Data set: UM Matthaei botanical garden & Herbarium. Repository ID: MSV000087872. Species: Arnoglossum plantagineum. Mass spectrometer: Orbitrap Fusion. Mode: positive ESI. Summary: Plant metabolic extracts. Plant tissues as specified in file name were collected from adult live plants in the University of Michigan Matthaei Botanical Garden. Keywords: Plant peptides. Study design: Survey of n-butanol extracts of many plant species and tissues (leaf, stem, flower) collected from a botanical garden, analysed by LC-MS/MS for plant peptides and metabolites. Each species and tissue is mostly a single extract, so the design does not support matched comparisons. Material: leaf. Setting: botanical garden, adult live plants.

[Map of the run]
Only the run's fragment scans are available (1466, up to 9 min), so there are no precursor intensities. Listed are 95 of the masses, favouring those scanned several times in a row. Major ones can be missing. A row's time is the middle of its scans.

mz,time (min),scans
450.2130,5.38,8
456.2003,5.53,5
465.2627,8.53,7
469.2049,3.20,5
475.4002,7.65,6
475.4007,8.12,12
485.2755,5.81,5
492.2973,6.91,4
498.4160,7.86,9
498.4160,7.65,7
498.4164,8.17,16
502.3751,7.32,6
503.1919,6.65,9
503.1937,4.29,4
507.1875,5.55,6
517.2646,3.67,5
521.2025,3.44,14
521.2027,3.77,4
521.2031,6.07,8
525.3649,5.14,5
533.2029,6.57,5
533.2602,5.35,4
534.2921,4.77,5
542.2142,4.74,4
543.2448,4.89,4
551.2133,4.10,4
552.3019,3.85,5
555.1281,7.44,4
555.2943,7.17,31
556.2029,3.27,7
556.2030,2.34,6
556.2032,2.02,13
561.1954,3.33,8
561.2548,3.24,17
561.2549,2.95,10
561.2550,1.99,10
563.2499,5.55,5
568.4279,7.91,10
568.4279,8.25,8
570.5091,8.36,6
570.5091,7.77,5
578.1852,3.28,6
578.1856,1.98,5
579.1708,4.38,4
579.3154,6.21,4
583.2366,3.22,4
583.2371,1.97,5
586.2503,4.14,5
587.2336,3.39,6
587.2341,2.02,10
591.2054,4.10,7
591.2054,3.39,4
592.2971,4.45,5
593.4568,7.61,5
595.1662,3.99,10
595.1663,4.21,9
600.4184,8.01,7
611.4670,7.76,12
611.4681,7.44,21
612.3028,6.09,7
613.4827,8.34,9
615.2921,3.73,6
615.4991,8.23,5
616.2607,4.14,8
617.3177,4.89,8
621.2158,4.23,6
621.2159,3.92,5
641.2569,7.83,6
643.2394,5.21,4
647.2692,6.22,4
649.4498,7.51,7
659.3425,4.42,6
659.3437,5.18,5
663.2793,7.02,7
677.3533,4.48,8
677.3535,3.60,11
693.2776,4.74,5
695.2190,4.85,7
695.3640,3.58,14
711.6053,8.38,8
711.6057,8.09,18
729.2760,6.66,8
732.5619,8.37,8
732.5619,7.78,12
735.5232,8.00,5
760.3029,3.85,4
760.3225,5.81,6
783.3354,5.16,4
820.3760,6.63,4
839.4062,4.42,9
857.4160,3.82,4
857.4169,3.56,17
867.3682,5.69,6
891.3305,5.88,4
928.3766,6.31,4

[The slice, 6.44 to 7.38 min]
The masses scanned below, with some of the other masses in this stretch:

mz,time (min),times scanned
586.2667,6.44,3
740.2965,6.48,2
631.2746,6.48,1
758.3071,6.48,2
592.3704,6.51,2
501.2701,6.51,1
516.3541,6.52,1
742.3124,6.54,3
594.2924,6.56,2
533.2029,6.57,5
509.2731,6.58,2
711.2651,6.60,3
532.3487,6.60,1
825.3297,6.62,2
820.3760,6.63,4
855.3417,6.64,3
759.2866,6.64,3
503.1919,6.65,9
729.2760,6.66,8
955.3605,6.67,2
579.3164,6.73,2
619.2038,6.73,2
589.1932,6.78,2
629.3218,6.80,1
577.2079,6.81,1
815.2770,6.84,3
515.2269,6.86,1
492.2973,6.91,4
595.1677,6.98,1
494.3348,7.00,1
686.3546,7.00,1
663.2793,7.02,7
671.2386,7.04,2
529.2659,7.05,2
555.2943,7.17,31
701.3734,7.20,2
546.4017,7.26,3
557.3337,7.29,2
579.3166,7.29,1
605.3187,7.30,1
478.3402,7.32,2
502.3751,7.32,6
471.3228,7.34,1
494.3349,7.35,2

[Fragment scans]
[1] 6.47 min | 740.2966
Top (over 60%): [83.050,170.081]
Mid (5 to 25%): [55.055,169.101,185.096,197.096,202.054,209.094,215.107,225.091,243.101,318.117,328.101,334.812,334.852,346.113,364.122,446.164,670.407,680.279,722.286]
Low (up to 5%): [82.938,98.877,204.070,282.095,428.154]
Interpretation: Candidate ion formulas, none certain: C44H42N3O8+ 0.51. If right, neutral C44H41N3O8, [M+H]+. If C44H42N3O8+: assigned product ions: 722.286 C44H40N3O7+, 680.279 C42H38N3O6+, 328.101 C14H18NO8+, 318.117 C13H20NO8+, 243.101 C15H15O3+, 225.091 C15H13O2+, 215.107 C14H15O2+, 197.096 C14H13O+, 185.096 C13H13O+, 170.081 C8H12NO3+, 169.101 C13H13+, 83.050 C5H7O+, 55.055 C4H7+. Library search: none.

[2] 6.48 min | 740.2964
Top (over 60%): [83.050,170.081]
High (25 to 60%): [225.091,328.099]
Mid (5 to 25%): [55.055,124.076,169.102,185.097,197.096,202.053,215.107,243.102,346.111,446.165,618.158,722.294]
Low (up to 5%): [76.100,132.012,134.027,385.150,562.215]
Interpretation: Fragments with one fitting formula: 170.081 C8H12NO3+, 169.102 C13H13+, 124.076 C7H10NO+, 83.050 C5H7O+, 55.055 C4H7+. No confident formula. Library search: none.

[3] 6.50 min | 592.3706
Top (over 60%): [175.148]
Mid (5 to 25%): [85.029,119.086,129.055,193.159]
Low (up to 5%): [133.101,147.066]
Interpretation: Fragments with one fitting formula: 129.055 C6H9O3+, 119.086 C9H11+, 85.029 C4H5O2+. Candidate ion formulas, none certain: C29H54NO11+ 0.37. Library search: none.

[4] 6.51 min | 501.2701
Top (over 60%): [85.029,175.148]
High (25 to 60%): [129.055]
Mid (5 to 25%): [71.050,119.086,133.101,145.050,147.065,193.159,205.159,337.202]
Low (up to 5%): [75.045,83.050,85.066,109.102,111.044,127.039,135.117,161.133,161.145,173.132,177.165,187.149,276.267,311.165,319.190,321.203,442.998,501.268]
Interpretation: Tentative composition C25H41O10+.
Fragment ions:
71.050 = C4H7O+
75.045 = C3H7O2+
83.050 = C5H7O+
85.029 = C4H5O2+
119.086 = C9H11+
129.055 = C6H9O3+
133.101 = C10H13+
145.050 = C6H9O4+
147.065 = C6H11O4+
175.148 = C13H19+
177.165 = C13H21+
193.159 = C13H21O+
205.159 = C14H21O+
337.202 = C19H29O5+
501.268 = precursor

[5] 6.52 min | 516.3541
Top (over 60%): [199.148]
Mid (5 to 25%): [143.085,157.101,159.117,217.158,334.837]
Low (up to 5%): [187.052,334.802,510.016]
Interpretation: Tentative composition C27H50NO8+. Another ion of the same compound would help confirm this.
Fragment ions:
143.085 = C11H11+
157.101 = C12H13+
159.117 = C12H15+
199.148 = C15H19+
217.158 = C15H21O+

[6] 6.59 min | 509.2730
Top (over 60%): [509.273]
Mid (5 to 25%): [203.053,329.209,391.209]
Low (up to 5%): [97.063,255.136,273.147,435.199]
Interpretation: Likely formula C25H42O9 ([M+Na]+, ion C25H42NaO9+).
Fragment ions:
97.063 = C4H10NaO+
203.053 = C6H12NaO6+
255.136 = C15H20NaO2+
273.147 = C15H22NaO3+
329.209 = C19H30NaO3+
391.209 = C20H32NaO6+
435.199 = C21H32NaO8+
509.273 = precursor

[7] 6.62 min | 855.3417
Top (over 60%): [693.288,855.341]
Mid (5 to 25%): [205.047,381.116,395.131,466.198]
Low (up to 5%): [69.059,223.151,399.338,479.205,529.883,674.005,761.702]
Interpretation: Tentative composition C39H60NaO17S+. Another ion of the same compound would help confirm this.
Fragment ions:
205.047 = C9H10NaO4+
855.341 = precursor

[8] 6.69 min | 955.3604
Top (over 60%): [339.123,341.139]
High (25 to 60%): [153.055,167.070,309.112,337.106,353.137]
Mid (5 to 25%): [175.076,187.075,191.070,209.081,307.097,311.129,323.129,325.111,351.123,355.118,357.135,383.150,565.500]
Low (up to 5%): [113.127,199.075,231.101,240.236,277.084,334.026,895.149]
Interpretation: Likely formula C48H58O20 ([M+H]+, ion C48H59O20+).
Fragment ions:
153.055 = C8H9O3+
167.070 = C9H11O3+
175.076 = C11H11O2+
187.075 = C12H11O2+
191.070 = C11H11O3+
199.075 = C13H11O2+
209.081 = C11H13O4+
231.101 = C14H15O3+
307.097 = C19H15O4+
309.112 = C19H17O4+
311.129 = C19H19O4+
323.129 = C20H19O4+
337.106 = C20H17O5+
339.123 = C20H19O5+
341.139 = C20H21O5+
351.123 = C21H19O5+
355.118 = C20H19O6+
357.135 = C20H21O6+
383.150 = C22H23O6+

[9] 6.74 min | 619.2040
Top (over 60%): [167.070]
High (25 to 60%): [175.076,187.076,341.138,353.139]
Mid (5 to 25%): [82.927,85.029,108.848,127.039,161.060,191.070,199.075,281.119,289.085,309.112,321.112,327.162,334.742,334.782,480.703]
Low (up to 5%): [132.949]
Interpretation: The ion is C30H35O14+. Likely class: 2-arylbenzofuran flavonoids.
Fragment ions:
85.029 = C4H5O2+
127.039 = C6H7O3+
161.060 = C10H9O2+
167.070 = C9H11O3+
175.076 = C11H11O2+
187.076 = C12H11O2+
191.070 = C11H11O3+
199.075 = C13H11O2+
281.119 = C18H17O3+
289.085 = C19H13O3+
309.112 = C19H17O4+
321.112 = C20H17O4+
341.138 = C20H21O5+
353.139 = C21H21O5+

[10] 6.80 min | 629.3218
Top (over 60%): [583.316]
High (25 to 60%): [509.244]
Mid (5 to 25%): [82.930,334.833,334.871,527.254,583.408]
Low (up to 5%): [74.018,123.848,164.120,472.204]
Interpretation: Losses from the precursor: CH2O2 to 583.316. Candidate ion formulas, none certain: C37H45N2O7+ 0.57. If right, neutral C37H44N2O7, [M+H]+. If C37H45N2O7+: fragment formulas: 583.316 C36H43N2O5+, 527.254 C32H35N2O5+, 509.244 C32H33N2O4+. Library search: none.

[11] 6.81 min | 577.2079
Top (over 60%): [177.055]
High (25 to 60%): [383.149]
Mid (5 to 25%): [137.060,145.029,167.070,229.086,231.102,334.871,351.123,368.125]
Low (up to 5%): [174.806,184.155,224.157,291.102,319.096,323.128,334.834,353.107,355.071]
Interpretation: The ion is C32H33O10+.
Fragment ions:
137.060 = C8H9O2+
145.029 = C9H5O2+
167.070 = C9H11O3+
177.055 = C10H9O3+
229.086 = C14H13O3+
231.102 = C14H15O3+
291.102 = C19H15O3+
319.096 = C20H15O4+
323.128 = C20H19O4+
351.123 = C21H19O5+
383.149 = C22H23O6+

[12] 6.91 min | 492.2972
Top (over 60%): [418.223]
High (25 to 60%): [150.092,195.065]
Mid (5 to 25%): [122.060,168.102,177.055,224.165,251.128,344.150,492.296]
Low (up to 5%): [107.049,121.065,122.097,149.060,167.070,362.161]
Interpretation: Fragments with one fitting formula: 150.092 C9H12NO+, 122.060 C7H8NO+. Candidate ion formulas, none certain: C27H42NO7+ 0.30. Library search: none.

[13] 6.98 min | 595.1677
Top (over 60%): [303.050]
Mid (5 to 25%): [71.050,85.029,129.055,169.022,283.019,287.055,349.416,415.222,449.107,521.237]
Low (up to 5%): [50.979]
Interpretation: [M+H]+ of C27H30O15. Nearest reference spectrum Quercetin-3,7-O-alpha-L-dirhamnopyranoside, CC1OC(Oc2cc(O)c3c(=O)c(OC4OC(C)C(O)C(O)C4O)c(-c4ccc(O)c(O)c4)oc3c2)C(O)C(O)C1O; the fit is partial, so an isomer is as likely.
Fragment ions:
71.050 = C4H7O+
85.029 = C4H5O2+
129.055 = C6H9O3+
287.055 = C15H11O6+
303.050 = C15H11O7+
449.107 = C21H21O11+

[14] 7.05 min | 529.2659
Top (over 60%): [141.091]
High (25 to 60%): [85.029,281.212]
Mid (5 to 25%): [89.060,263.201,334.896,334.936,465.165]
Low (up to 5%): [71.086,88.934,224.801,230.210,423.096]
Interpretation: Fragments with one fitting formula: 141.091 C8H13O2+, 89.060 C4H9O2+, 85.029 C4H5O2+. Candidate ion formulas, none certain: C26H41O11+ 0.35. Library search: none.

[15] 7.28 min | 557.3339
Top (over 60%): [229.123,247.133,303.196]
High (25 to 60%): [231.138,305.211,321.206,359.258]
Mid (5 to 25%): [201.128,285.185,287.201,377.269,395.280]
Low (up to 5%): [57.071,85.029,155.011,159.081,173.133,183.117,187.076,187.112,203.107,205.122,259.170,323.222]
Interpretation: Losses from the precursor: C6H10O5 to 395.280, C6H12O6 to 377.269. Candidate ion formulas, none certain: C29H49O10+ 0.26; C28H50N2O7P+ 0.08. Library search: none.

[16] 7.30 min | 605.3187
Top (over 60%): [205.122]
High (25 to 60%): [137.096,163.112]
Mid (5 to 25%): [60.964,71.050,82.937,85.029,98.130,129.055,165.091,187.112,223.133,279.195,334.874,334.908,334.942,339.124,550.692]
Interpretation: Fragments with one fitting formula: 129.055 C6H9O3+, 85.029 C4H5O2+, 71.050 C4H7O+. Candidate ion formulas, none certain: C29H49O13+ 0.13. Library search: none.

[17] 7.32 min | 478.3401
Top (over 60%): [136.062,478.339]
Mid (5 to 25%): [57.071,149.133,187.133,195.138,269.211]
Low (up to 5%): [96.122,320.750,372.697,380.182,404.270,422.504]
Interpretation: Fragments with one fitting formula: 149.133 C11H17+, 136.062 C5H6N5+, 57.071 C4H9+. Often a marker: 136.062 (protonated adenine); isomers are possible. No confident formula. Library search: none.

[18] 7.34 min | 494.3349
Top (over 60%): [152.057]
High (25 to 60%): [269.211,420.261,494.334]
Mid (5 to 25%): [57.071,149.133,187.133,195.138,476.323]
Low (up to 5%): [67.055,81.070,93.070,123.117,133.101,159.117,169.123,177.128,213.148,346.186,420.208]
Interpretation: Likely formula C25H43N5O5 ([M+H]+, ion C25H44N5O5+). Likely class: Imidazopyrimidines.
Fragment ions:
57.071 = C4H9+
149.133 = C11H17+
152.057 = C5H6N5O+
159.117 = C12H15+
169.123 = C10H17O2+
187.133 = C10H19O3+
195.138 = C12H19O2+
213.148 = C12H21O3+
269.211 = C16H29O3+
420.261 = C21H34N5O4+
476.323 = C25H42N5O4+
494.334 = precursor

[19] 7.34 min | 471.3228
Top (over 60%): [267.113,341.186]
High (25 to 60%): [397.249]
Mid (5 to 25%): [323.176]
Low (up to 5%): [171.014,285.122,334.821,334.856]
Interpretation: Candidate ion formulas, none certain: C28H43N2O4+ 0.17. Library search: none.

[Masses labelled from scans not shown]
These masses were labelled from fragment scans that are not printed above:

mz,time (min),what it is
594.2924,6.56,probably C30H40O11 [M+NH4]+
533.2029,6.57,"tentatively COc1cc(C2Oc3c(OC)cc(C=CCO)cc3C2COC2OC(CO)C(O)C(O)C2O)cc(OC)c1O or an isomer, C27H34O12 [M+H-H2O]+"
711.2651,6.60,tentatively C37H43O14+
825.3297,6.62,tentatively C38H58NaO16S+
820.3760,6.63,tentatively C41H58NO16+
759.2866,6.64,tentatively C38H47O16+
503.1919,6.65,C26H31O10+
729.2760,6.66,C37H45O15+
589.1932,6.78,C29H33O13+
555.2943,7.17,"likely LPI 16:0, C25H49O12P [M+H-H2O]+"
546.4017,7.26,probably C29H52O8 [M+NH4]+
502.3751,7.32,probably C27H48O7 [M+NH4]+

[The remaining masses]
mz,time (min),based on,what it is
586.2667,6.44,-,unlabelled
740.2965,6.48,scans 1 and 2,unlabelled
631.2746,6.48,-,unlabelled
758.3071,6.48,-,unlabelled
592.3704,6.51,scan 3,unlabelled
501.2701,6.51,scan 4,tentatively C25H41O10+
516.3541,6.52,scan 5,tentatively C27H50NO8+
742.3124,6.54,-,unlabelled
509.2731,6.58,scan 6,probably C25H42O9 [M+Na]+
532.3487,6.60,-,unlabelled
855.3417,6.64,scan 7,tentatively C39H60NaO17S+
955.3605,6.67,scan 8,probably C48H58O20 [M+H]+
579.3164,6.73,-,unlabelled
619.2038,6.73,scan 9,C30H35O14+
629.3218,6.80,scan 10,unlabelled
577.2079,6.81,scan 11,C32H33O10+
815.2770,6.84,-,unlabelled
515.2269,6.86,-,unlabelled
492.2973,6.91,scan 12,unlabelled
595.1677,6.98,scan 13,"tentatively Quercetin-3,7-O-alpha-L-dirhamnopyranoside or an isomer, C27H30O15 [M+H]+"
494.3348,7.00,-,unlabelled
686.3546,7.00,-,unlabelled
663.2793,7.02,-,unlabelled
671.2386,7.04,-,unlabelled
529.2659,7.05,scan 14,unlabelled
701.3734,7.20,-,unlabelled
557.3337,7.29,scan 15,unlabelled
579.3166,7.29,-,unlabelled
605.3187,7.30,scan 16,unlabelled
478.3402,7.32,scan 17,unlabelled
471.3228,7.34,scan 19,unlabelled
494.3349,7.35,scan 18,probably C25H43N5O5 [M+H]+